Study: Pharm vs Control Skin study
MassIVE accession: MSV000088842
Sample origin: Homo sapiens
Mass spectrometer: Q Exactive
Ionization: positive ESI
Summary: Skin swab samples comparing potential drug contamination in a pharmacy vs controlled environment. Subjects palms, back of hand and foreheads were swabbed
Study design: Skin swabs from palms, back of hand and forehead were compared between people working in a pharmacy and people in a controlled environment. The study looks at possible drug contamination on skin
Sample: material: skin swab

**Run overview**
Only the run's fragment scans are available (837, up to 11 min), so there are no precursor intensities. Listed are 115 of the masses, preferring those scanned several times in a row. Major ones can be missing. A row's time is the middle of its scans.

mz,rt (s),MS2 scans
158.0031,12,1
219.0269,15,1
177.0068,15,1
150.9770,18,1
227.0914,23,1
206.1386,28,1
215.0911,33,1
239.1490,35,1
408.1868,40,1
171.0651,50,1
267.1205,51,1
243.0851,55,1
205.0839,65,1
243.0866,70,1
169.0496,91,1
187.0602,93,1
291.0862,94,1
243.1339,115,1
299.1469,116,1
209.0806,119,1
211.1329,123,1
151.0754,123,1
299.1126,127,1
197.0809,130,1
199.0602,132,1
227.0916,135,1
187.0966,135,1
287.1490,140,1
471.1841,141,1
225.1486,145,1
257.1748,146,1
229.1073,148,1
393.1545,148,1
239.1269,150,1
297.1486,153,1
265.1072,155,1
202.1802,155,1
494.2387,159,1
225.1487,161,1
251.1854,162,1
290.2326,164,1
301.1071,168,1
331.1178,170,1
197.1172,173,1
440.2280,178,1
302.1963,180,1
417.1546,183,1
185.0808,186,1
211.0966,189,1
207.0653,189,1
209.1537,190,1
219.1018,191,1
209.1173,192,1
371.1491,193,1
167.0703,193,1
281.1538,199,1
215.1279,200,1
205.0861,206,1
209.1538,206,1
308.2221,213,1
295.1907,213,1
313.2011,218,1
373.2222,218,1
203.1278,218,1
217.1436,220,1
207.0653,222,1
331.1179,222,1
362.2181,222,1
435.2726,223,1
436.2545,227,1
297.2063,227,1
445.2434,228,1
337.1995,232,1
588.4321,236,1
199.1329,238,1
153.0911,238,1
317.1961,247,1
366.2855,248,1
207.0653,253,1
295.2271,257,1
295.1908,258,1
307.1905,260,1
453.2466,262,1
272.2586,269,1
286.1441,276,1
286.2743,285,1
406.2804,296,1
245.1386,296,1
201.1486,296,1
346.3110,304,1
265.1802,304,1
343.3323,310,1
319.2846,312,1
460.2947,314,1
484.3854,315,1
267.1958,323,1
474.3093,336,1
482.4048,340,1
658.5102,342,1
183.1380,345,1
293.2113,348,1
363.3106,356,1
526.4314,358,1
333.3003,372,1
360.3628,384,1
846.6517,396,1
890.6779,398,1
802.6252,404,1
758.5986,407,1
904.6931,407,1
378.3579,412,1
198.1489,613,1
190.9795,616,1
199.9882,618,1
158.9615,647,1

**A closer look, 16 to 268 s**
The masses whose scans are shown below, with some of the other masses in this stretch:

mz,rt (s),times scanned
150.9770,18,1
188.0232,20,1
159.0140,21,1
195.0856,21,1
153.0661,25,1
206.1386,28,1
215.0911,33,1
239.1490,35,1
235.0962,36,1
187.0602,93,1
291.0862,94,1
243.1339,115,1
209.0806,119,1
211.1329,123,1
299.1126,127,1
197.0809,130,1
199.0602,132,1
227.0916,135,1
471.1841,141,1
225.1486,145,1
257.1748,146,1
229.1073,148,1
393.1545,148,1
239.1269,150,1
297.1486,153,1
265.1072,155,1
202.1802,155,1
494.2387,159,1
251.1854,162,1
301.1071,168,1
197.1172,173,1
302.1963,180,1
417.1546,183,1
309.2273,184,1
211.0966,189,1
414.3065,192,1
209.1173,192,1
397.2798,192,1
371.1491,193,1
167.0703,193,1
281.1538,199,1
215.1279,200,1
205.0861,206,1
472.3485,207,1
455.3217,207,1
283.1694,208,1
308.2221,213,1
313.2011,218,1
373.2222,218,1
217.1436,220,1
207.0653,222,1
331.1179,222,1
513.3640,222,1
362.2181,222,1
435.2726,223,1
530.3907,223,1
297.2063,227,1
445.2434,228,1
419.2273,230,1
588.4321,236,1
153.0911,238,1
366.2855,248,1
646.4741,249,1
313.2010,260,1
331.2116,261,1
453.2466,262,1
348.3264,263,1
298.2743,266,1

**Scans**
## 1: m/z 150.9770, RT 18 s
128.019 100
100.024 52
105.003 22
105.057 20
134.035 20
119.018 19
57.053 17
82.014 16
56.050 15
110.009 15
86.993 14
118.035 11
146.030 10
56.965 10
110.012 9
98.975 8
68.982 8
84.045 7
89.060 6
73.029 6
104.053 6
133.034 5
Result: No annotation.

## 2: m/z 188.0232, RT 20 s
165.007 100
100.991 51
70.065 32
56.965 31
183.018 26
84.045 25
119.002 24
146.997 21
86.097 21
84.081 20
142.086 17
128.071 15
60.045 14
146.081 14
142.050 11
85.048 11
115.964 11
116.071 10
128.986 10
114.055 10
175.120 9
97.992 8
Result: Probably not a sample metabolite as such: calcium adduct ion, CaC5H10NO4+. Estimated probability 0.71.

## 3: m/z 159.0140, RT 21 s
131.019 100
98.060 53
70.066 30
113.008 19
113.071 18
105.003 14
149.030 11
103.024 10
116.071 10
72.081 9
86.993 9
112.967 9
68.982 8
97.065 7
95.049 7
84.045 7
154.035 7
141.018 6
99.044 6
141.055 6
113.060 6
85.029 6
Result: Neutral losses: CO to 131.019, CH2O2 to 113.008.

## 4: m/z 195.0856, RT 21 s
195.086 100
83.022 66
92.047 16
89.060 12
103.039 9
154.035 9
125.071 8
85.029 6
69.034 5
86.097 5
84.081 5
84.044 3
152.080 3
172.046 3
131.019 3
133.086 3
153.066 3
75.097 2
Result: Tentative composition C6H12N4NaO2+. A better scan would help confirm this. Estimated probability 0.81.
Assigned peaks:
  195.086: C6H12N4NaO2+ (precursor)
  152.080: C5H11N3NaO+ (loss of HNCO)
  125.071: C6H9N2O+ (loss of H3N2NaO)
  92.047: C4H7NNa+ (loss of C2H5N3O2)
  89.060: C4H9O2+ (loss of C2H3N4Na)
  86.097: C5H12N+ (loss of CN3NaO2)
  84.081: C5H10N+ (loss of CH2N3NaO2)
  84.044: C4H6NO+ (loss of C2H6N3NaO)
  69.034: C4H5O+ (loss of C2H7N4NaO)
Chance of each structure for C6H12N4O2 [M+Na]+:
  NC(=O)NC1CCCN1C(N)=O (in silico) (11%)
  Crotonylidene diurea, CC1CC(NC(N)=O)NC(=O)N1 (8%)
  other (81%)

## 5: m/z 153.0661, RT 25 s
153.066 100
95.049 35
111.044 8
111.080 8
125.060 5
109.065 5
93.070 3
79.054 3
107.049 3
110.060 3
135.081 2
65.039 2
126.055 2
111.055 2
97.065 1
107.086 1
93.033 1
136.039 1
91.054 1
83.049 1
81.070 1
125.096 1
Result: Ion C7H9N2O2+, likely [M+H]+ of C7H8N2O2; structure open. Estimated probability 0.94.
Assigned peaks:
  153.066: C7H9N2O2+ (precursor)
  126.055: C6H8NO2+ (loss of HCN)
  111.055: C5H7N2O+ (loss of C2H2O)
  111.044: C6H7O2+ (loss of CH2N2)
  110.060: C6H8NO+ (loss of HNCO)
  95.049: C6H7O+ (loss of CH2N2O)
  79.054: C6H7+ (loss of CH2N2O2)
  65.039: C5H5+ (loss of C2H4N2O2)
Chance of each structure for C7H8N2O2 [M+H]+:
  N1-Methyl-2-pyridone-5-carboxamide, Cn1cc(C(N)=O)ccc1=O (26%)
  other (74%)

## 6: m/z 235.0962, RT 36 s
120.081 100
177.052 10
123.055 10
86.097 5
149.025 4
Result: Small ions: 86.097 C5H12N+.

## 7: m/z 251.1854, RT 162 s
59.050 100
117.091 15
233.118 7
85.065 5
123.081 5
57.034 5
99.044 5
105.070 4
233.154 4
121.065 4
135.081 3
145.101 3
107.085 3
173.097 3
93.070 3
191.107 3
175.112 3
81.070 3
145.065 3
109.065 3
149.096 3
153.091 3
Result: Ion C12H27O5+, likely [M+H]+ of C12H26O5; structure open. Estimated probability 0.95. Class: Organooxygen compounds.
Assigned peaks:
  123.081: C8H11O+
  117.091: C6H13O2+ (loss of C6H14O3)
  99.044: C5H7O2+
  85.065: C5H9O+
  59.050: C3H7O+ (loss of C9H20O4)
  57.034: C3H5O+
Chance of each structure for C12H26O5 [M+H]+:
  Tetrapropylene glycol, CC(O)COC(C)COC(C)COC(C)CO (48%)
  CC(O)COCC(C)OC(C)COCC(C)O (5%)
  1-[2-[2-(2-hydroxypropoxy)propoxy]propoxy]propan-2-ol, CC(O)COCC(C)OCC(C)OCC(C)O (4%)
  CC(O)COC(C)COCC(C)OCC(C)O (4%)
  other (39%)

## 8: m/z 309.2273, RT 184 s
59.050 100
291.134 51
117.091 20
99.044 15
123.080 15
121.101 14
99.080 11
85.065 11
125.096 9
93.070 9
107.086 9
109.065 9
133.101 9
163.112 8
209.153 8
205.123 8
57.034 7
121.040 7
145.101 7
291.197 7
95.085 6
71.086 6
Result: Ion C15H33O6+, likely [M+H]+ of C15H32O6; structure open. Estimated probability 0.95. Class: Organooxygen compounds.
Assigned peaks:
  209.153: C13H21O2+
  163.112: C11H15O+
  145.101: C11H13+
  133.101: C10H13+
  125.096: C8H13O+
  123.080: C8H11O+
  121.101: C9H13+
  117.091: C6H13O2+ (loss of C9H20O4)
  109.065: C7H9O+
  107.086: C8H11+
  99.080: C6H11O+
  99.044: C5H7O2+
  95.085: C7H11+
  93.070: C7H9+
  85.065: C5H9O+
  71.086: C5H11+
  59.050: C3H7O+
  57.034: C3H5O+
Chance of each structure for C15H32O6 [M+H]+:
  PPG (5), CC(O)COC(C)COC(C)COC(C)COC(C)CO (12%)
  other (88%)

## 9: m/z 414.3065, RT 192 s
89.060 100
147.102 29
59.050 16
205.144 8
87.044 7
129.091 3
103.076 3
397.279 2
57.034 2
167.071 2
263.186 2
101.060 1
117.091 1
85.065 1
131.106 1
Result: Ion C19H44NO8+, likely [M+NH4]+ of C19H40O8; structure open. Estimated probability 0.99.
Assigned peaks:
  205.144: C10H21O4+
  147.102: C7H15O3+
  89.060: C4H9O2+
  87.044: C4H7O2+
  59.050: C3H7O+

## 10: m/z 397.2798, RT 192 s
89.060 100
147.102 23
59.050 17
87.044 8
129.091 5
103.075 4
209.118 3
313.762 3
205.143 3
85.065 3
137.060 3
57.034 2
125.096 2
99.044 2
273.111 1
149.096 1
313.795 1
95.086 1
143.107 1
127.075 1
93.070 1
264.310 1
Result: Comes out with scan 9, and the two masses fit one molecule, C19H40O8, as [M+NH4]+ there and [M+H]+ here. So this ion is probably C19H41O8+.
Assigned peaks:
  147.102: C7H15O3+
  129.091: C7H13O2+
  103.075: C5H11O2+
  89.060: C4H9O2+
  87.044: C4H7O2+
  59.050: C3H7O+
Chance of each structure for C19H40O8 [M+H]+:
  CC(CO)OCC(C)OCC(C)OCC(C)OCC(C)OCCOCCO (in silico) (7%)
  COCC(O)COC(C)COC(C)COC(C)COC(C)COC(C)CO (6%)
  other (87%)

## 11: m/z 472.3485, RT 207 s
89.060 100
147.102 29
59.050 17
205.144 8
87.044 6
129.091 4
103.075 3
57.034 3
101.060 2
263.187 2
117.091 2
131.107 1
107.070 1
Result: Ion C22H50NO9+, likely [M+NH4]+ of C22H46O9; structure open. Estimated probability 0.98. Class: Organooxygen compounds.
Assigned peaks:
  205.144: C10H21O4+
  147.102: C7H15O3+
  89.060: C4H9O2+
  87.044: C4H7O2+
  59.050: C3H7O+

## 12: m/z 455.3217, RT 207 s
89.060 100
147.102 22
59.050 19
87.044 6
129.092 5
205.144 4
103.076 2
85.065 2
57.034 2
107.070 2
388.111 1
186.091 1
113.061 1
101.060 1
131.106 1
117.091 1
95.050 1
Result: Comes out with scan 11, and the two masses fit one molecule, C22H46O9, as [M+NH4]+ there and [M+H]+ here. The ion is then C22H47O9+.
Assigned peaks:
  205.144: C10H21O4+
  147.102: C7H15O3+
  129.092: C7H13O2+
  89.060: C4H9O2+
  87.044: C4H7O2+
  59.050: C3H7O+

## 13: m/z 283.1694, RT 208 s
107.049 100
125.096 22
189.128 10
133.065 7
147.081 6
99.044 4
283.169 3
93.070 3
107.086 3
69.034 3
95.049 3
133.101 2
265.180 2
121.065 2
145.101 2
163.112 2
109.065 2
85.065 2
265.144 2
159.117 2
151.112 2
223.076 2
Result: Ion formula C19H23O2+; adduct and structure open. Estimated probability 1.00.
Assigned peaks:
  283.169: C19H23O2+ (precursor)
  189.128: C13H17O+ (loss of C6H6O)
  147.081: C10H11O+ (loss of C9H12O)
  133.065: C9H9O+ (loss of C10H14O)
  125.096: C8H13O+ (loss of C11H10O)
  107.049: C7H7O+ (loss of C12H16O)

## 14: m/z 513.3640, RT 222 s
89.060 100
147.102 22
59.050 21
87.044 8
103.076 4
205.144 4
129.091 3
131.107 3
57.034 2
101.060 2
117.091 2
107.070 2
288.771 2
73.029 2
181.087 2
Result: Ion formula C25H53O10+; adduct and structure open. Estimated probability 0.98.
Assigned peaks:
  147.102: C7H15O3+
  89.060: C4H9O2+
  87.044: C4H7O2+
  59.050: C3H7O+

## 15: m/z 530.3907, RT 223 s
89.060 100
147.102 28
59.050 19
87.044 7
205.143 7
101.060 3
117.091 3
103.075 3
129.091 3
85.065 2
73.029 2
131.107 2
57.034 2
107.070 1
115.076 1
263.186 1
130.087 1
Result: Ion C25H56NO10+, likely [M+NH4]+ of C25H52O10; structure open. Estimated probability 0.96.
Assigned peaks:
  205.143: C10H21O4+
  147.102: C7H15O3+
  89.060: C4H9O2+
  87.044: C4H7O2+
  59.050: C3H7O+
Chance of each structure for C25H52O10 [M+NH4]+:
  CC(CO)OCC(C)OCC(C)OCC(C)OCC(C)OCC(C)OCC(C)OCCOCCO (in silico) (8%)
  COCC(O)COC(C)COC(C)COC(C)COC(C)COC(C)COC(C)COC(C)CO (3%)
  other (89%)

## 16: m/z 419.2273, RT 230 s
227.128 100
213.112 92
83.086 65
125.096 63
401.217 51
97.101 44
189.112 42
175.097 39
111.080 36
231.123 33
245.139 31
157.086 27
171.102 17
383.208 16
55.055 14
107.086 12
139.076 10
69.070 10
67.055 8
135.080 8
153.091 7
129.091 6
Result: Tentative composition C20H35O9+. This ion alone may not settle the call. Estimated probability 0.90.
Assigned peaks:
  401.217: C20H33O8+ (loss of H2O)
  245.139: C12H21O5+ (loss of C8H14O4)
  231.123: C11H19O5+ (loss of C9H16O4)
  227.128: C12H19O4+ (loss of C8H16O5)
  213.112: C11H17O4+
  189.112: C9H17O4+
  175.097: C8H15O4+
  171.102: C9H15O3+
  157.086: C8H13O3+
  153.091: C9H13O2+
  139.076: C8H11O2+
  135.080: C9H11O+
  129.091: C7H13O2+
  125.096: C8H13O+
  111.080: C7H11O+
  107.086: C8H11+
  97.101: C7H13+
  83.086: C6H11+
  69.070: C5H9+
  67.055: C5H7+
  55.055: C4H7+

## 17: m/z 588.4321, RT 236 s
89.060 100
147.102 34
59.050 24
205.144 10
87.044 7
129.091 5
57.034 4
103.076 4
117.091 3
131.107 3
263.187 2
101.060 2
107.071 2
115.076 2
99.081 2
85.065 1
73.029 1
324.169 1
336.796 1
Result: Ion C28H62NO11+, likely [M+NH4]+ of C28H58O11; structure open. Estimated probability 0.93. Class: Organooxygen compounds.
Assigned peaks:
  205.144: C10H21O4+
  147.102: C7H15O3+
  129.091: C7H13O2+
  89.060: C4H9O2+
  87.044: C4H7O2+
  59.050: C3H7O+
Chance of each structure for C28H58O11 [M+NH4]+:
  CC(CO)OCC(C)OCC(C)OCC(C)OCC(C)OCC(C)OCC(C)OCC(C)OCCOCCO (in silico) (19%)
  CC(O)COC(C)COC(C)COC(C)COC(C)COC(C)COC(C)COC(C)COCCOCCO (in silico) (3%)
  other (78%)

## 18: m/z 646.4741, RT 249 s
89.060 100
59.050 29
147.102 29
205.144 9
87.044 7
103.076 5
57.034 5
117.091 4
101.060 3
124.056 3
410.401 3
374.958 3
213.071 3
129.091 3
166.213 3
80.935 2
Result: Ion C31H68NO12+, likely [M+NH4]+ of C31H64O12; structure open. Estimated probability 0.93.
Assigned peaks:
  205.144: C10H21O4+
  147.102: C7H15O3+
  117.091: C6H13O2+
  103.076: C5H11O2+
  89.060: C4H9O2+
  87.044: C4H7O2+
  59.050: C3H7O+
  57.034: C3H5O+
Chance of each structure for C31H64O12 [M+NH4]+:
  CC(CO)OCC(C)OCC(C)OCC(C)OCC(C)OCC(C)OCC(C)OCC(C)OCC(C)OCCOCCO (in silico) (13%)
  COCC(O)COC(C)COC(C)COC(C)COC(C)COC(C)COC(C)COC(C)COC(C)COC(C)CO (6%)
  CC(O)COC(C)COC(C)COC(C)COC(C)COC(C)COC(C)COC(C)COC(C)COCCOCCO (in silico) (3%)
  other (78%)

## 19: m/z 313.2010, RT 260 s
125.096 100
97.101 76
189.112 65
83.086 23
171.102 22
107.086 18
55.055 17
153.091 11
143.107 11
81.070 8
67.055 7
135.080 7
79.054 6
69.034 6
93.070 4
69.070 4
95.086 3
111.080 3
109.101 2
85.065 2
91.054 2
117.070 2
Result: Tentative composition C17H29O5+. Estimated probability 0.88.
Assigned peaks:
  189.112: C9H17O4+ (loss of C8H12O)
  171.102: C9H15O3+ (loss of C8H14O2)
  153.091: C9H13O2+ (loss of C8H16O3)
  143.107: C8H15O2+ (loss of C9H14O3)
  135.080: C9H11O+ (loss of C8H18O4)
  125.096: C8H13O+ (loss of C9H16O4)
  107.086: C8H11+
  97.101: C7H13+
  93.070: C7H9+
  83.086: C6H11+
  81.070: C6H9+
  79.054: C6H7+
  69.034: C4H5O+
  67.055: C5H7+
  55.055: C4H7+

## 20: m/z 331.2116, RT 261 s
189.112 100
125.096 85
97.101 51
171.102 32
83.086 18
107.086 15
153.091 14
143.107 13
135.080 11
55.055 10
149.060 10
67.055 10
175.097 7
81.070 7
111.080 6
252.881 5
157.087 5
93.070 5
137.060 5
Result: Ion C17H31O6+, likely [M+H]+ of C17H30O6; structure open. Estimated probability 0.98.
Assigned peaks:
  189.112: C9H17O4+ (loss of C8H14O2)
  175.097: C8H15O4+ (loss of C9H16O2)
  171.102: C9H15O3+ (loss of C8H16O3)
  157.087: C8H13O3+ (loss of C9H18O3)
  153.091: C9H13O2+ (loss of C8H18O4)
  149.060: C9H9O2+
  143.107: C8H15O2+ (loss of C9H16O4)
  137.060: C8H9O2+
  135.080: C9H11O+
  125.096: C8H13O+
  111.080: C7H11O+
  107.086: C8H11+
  97.101: C7H13+
  93.070: C7H9+
  83.086: C6H11+
  81.070: C6H9+
  67.055: C5H7+
  55.055: C4H7+
Chance of each structure for C17H30O6 [M+H]+:
  O=C(O)CCCCCCCOC(=O)CCCCCCCC(=O)O (in silico) (10%)
  other (90%)

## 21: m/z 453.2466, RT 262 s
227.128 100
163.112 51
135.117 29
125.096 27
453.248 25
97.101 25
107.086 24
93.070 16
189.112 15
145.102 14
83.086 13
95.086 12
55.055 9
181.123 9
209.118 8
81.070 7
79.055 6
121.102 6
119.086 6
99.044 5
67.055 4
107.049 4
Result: Ion formula C22H38NaO8+; adduct and structure open. This ion alone may not settle the call. Estimated probability 0.96.
Assigned peaks:
  453.248: C22H38NaO8+ (precursor)
  227.128: C12H19O4+
  209.118: C12H17O3+
  189.112: C9H17O4+
  181.123: C11H17O2+
  163.112: C11H15O+
  145.102: C11H13+
  135.117: C10H15+
  125.096: C8H13O+
  121.102: C9H13+
  119.086: C9H11+
  107.086: C8H11+
  99.044: C5H7O2+
  97.101: C7H13+
  95.086: C7H11+
  93.070: C7H9+
  83.086: C6H11+
  81.070: C6H9+
  79.055: C6H7+
  67.055: C5H7+
  55.055: C4H7+

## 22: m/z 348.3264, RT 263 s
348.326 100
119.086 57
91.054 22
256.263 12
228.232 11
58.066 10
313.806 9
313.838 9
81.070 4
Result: Ion formula C23H42NO+; adduct and structure open. Estimated probability 0.99. Class: Benzene and substituted derivatives.
Assigned peaks:
  348.326: C23H42NO+ (precursor)
  256.263: C16H34NO+ (loss of C7H8)
  228.232: C14H30NO+ (loss of C9H12)
  119.086: C9H11+
  91.054: C7H7+
  81.070: C6H9+
  58.066: C3H8N+

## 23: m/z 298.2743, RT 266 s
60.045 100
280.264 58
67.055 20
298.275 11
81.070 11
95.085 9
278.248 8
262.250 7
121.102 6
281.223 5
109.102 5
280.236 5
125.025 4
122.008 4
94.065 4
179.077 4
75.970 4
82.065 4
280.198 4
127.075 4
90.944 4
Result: Level 3: related to the [M+H]+ ion of a known compound, CCCCCCCCCCCCCCCC(=O)NCC(C)O, with -CH4 (-16.0313 Da). Ion C18H36NO2+, neutral C18H35NO2. Treat the relationship as a lead only.
Assigned peaks:
  298.275: C18H36NO2+ (precursor)
  280.264: C18H34NO+ (loss of H2O)
  109.102: C8H13+ (loss of C10H23NO2)
  95.085: C7H11+
  81.070: C6H9+
  67.055: C5H7+
  60.045: C2H6NO+

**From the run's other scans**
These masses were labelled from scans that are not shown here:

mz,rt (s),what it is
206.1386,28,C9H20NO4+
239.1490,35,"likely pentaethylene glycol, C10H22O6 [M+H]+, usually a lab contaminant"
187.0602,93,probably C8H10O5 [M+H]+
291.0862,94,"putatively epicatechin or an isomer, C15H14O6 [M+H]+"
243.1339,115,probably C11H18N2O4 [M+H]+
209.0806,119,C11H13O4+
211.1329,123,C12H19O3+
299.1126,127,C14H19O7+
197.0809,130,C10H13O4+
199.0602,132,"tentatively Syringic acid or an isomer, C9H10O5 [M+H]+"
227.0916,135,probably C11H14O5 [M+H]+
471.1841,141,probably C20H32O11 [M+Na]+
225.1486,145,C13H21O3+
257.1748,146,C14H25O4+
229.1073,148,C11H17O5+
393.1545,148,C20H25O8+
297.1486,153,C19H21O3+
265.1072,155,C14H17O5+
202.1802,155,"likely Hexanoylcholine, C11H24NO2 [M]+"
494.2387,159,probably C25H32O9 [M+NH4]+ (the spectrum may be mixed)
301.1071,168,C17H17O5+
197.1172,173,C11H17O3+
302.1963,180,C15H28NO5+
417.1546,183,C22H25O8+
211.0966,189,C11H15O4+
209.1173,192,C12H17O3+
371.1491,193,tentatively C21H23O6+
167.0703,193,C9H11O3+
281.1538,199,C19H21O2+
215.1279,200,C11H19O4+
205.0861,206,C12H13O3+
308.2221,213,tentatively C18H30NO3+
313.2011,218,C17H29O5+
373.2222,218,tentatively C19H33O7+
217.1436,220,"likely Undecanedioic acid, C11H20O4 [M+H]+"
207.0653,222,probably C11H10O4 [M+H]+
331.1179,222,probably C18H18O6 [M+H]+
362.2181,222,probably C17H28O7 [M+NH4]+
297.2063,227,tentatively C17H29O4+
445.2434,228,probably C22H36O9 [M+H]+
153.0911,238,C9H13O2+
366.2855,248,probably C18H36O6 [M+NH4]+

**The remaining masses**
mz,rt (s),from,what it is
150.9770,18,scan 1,unassigned
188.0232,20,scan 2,probably a calcium adduct ion
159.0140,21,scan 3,unassigned
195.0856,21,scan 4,tentatively C6H12N4NaO2+
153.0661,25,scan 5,probably C7H8N2O2 [M+H]+
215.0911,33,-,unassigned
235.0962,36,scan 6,unassigned
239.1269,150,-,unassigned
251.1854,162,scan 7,probably C12H26O5 [M+H]+
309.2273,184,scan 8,probably C15H32O6 [M+H]+
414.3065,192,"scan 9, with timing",probably [M+NH4]+ of the molecule that gives 397.2798 (C19H40O8)
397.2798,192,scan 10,probably C19H40O8 [M+H]+
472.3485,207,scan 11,probably C22H46O9 [M+NH4]+
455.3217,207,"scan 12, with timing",probably [M+H]+ of the molecule that gives 472.3485 (C22H46O9)
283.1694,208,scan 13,C19H23O2+
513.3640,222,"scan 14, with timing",probably [M+H]+ of the molecule that gives 530.3907 (C25H52O10)
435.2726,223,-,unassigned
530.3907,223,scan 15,probably C25H52O10 [M+NH4]+
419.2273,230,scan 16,tentatively C20H35O9+
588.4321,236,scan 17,probably C28H58O11 [M+NH4]+
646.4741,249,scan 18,probably C31H64O12 [M+NH4]+
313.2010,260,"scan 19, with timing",probably [M+H-H2O]+ of the molecule that gives 331.2116 (C17H30O6)
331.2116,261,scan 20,probably C17H30O6 [M+H]+
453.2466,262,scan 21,probably C22H38NaO8+
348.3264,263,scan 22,C23H42NO+
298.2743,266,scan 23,probably C18H35NO2 [M+H]+

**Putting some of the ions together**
- At 192 s, 2 masses probably come from one molecule, C19H40O8: 397.2798 [M+H]+ and 414.3065 [M+NH4]+.
- At 207 s, 2 masses probably come from one molecule, C22H46O9: 472.3485 [M+NH4]+ and 455.3217 [M+H]+.
- At 223 s, 2 masses probably come from one molecule, C25H52O10: 530.3907 [M+NH4]+ and 513.3640 [M+H]+.
- At 261 s, 2 masses probably come from one molecule, C17H30O6: 331.2116 [M+H]+ and 313.2010 [M+H-H2O]+.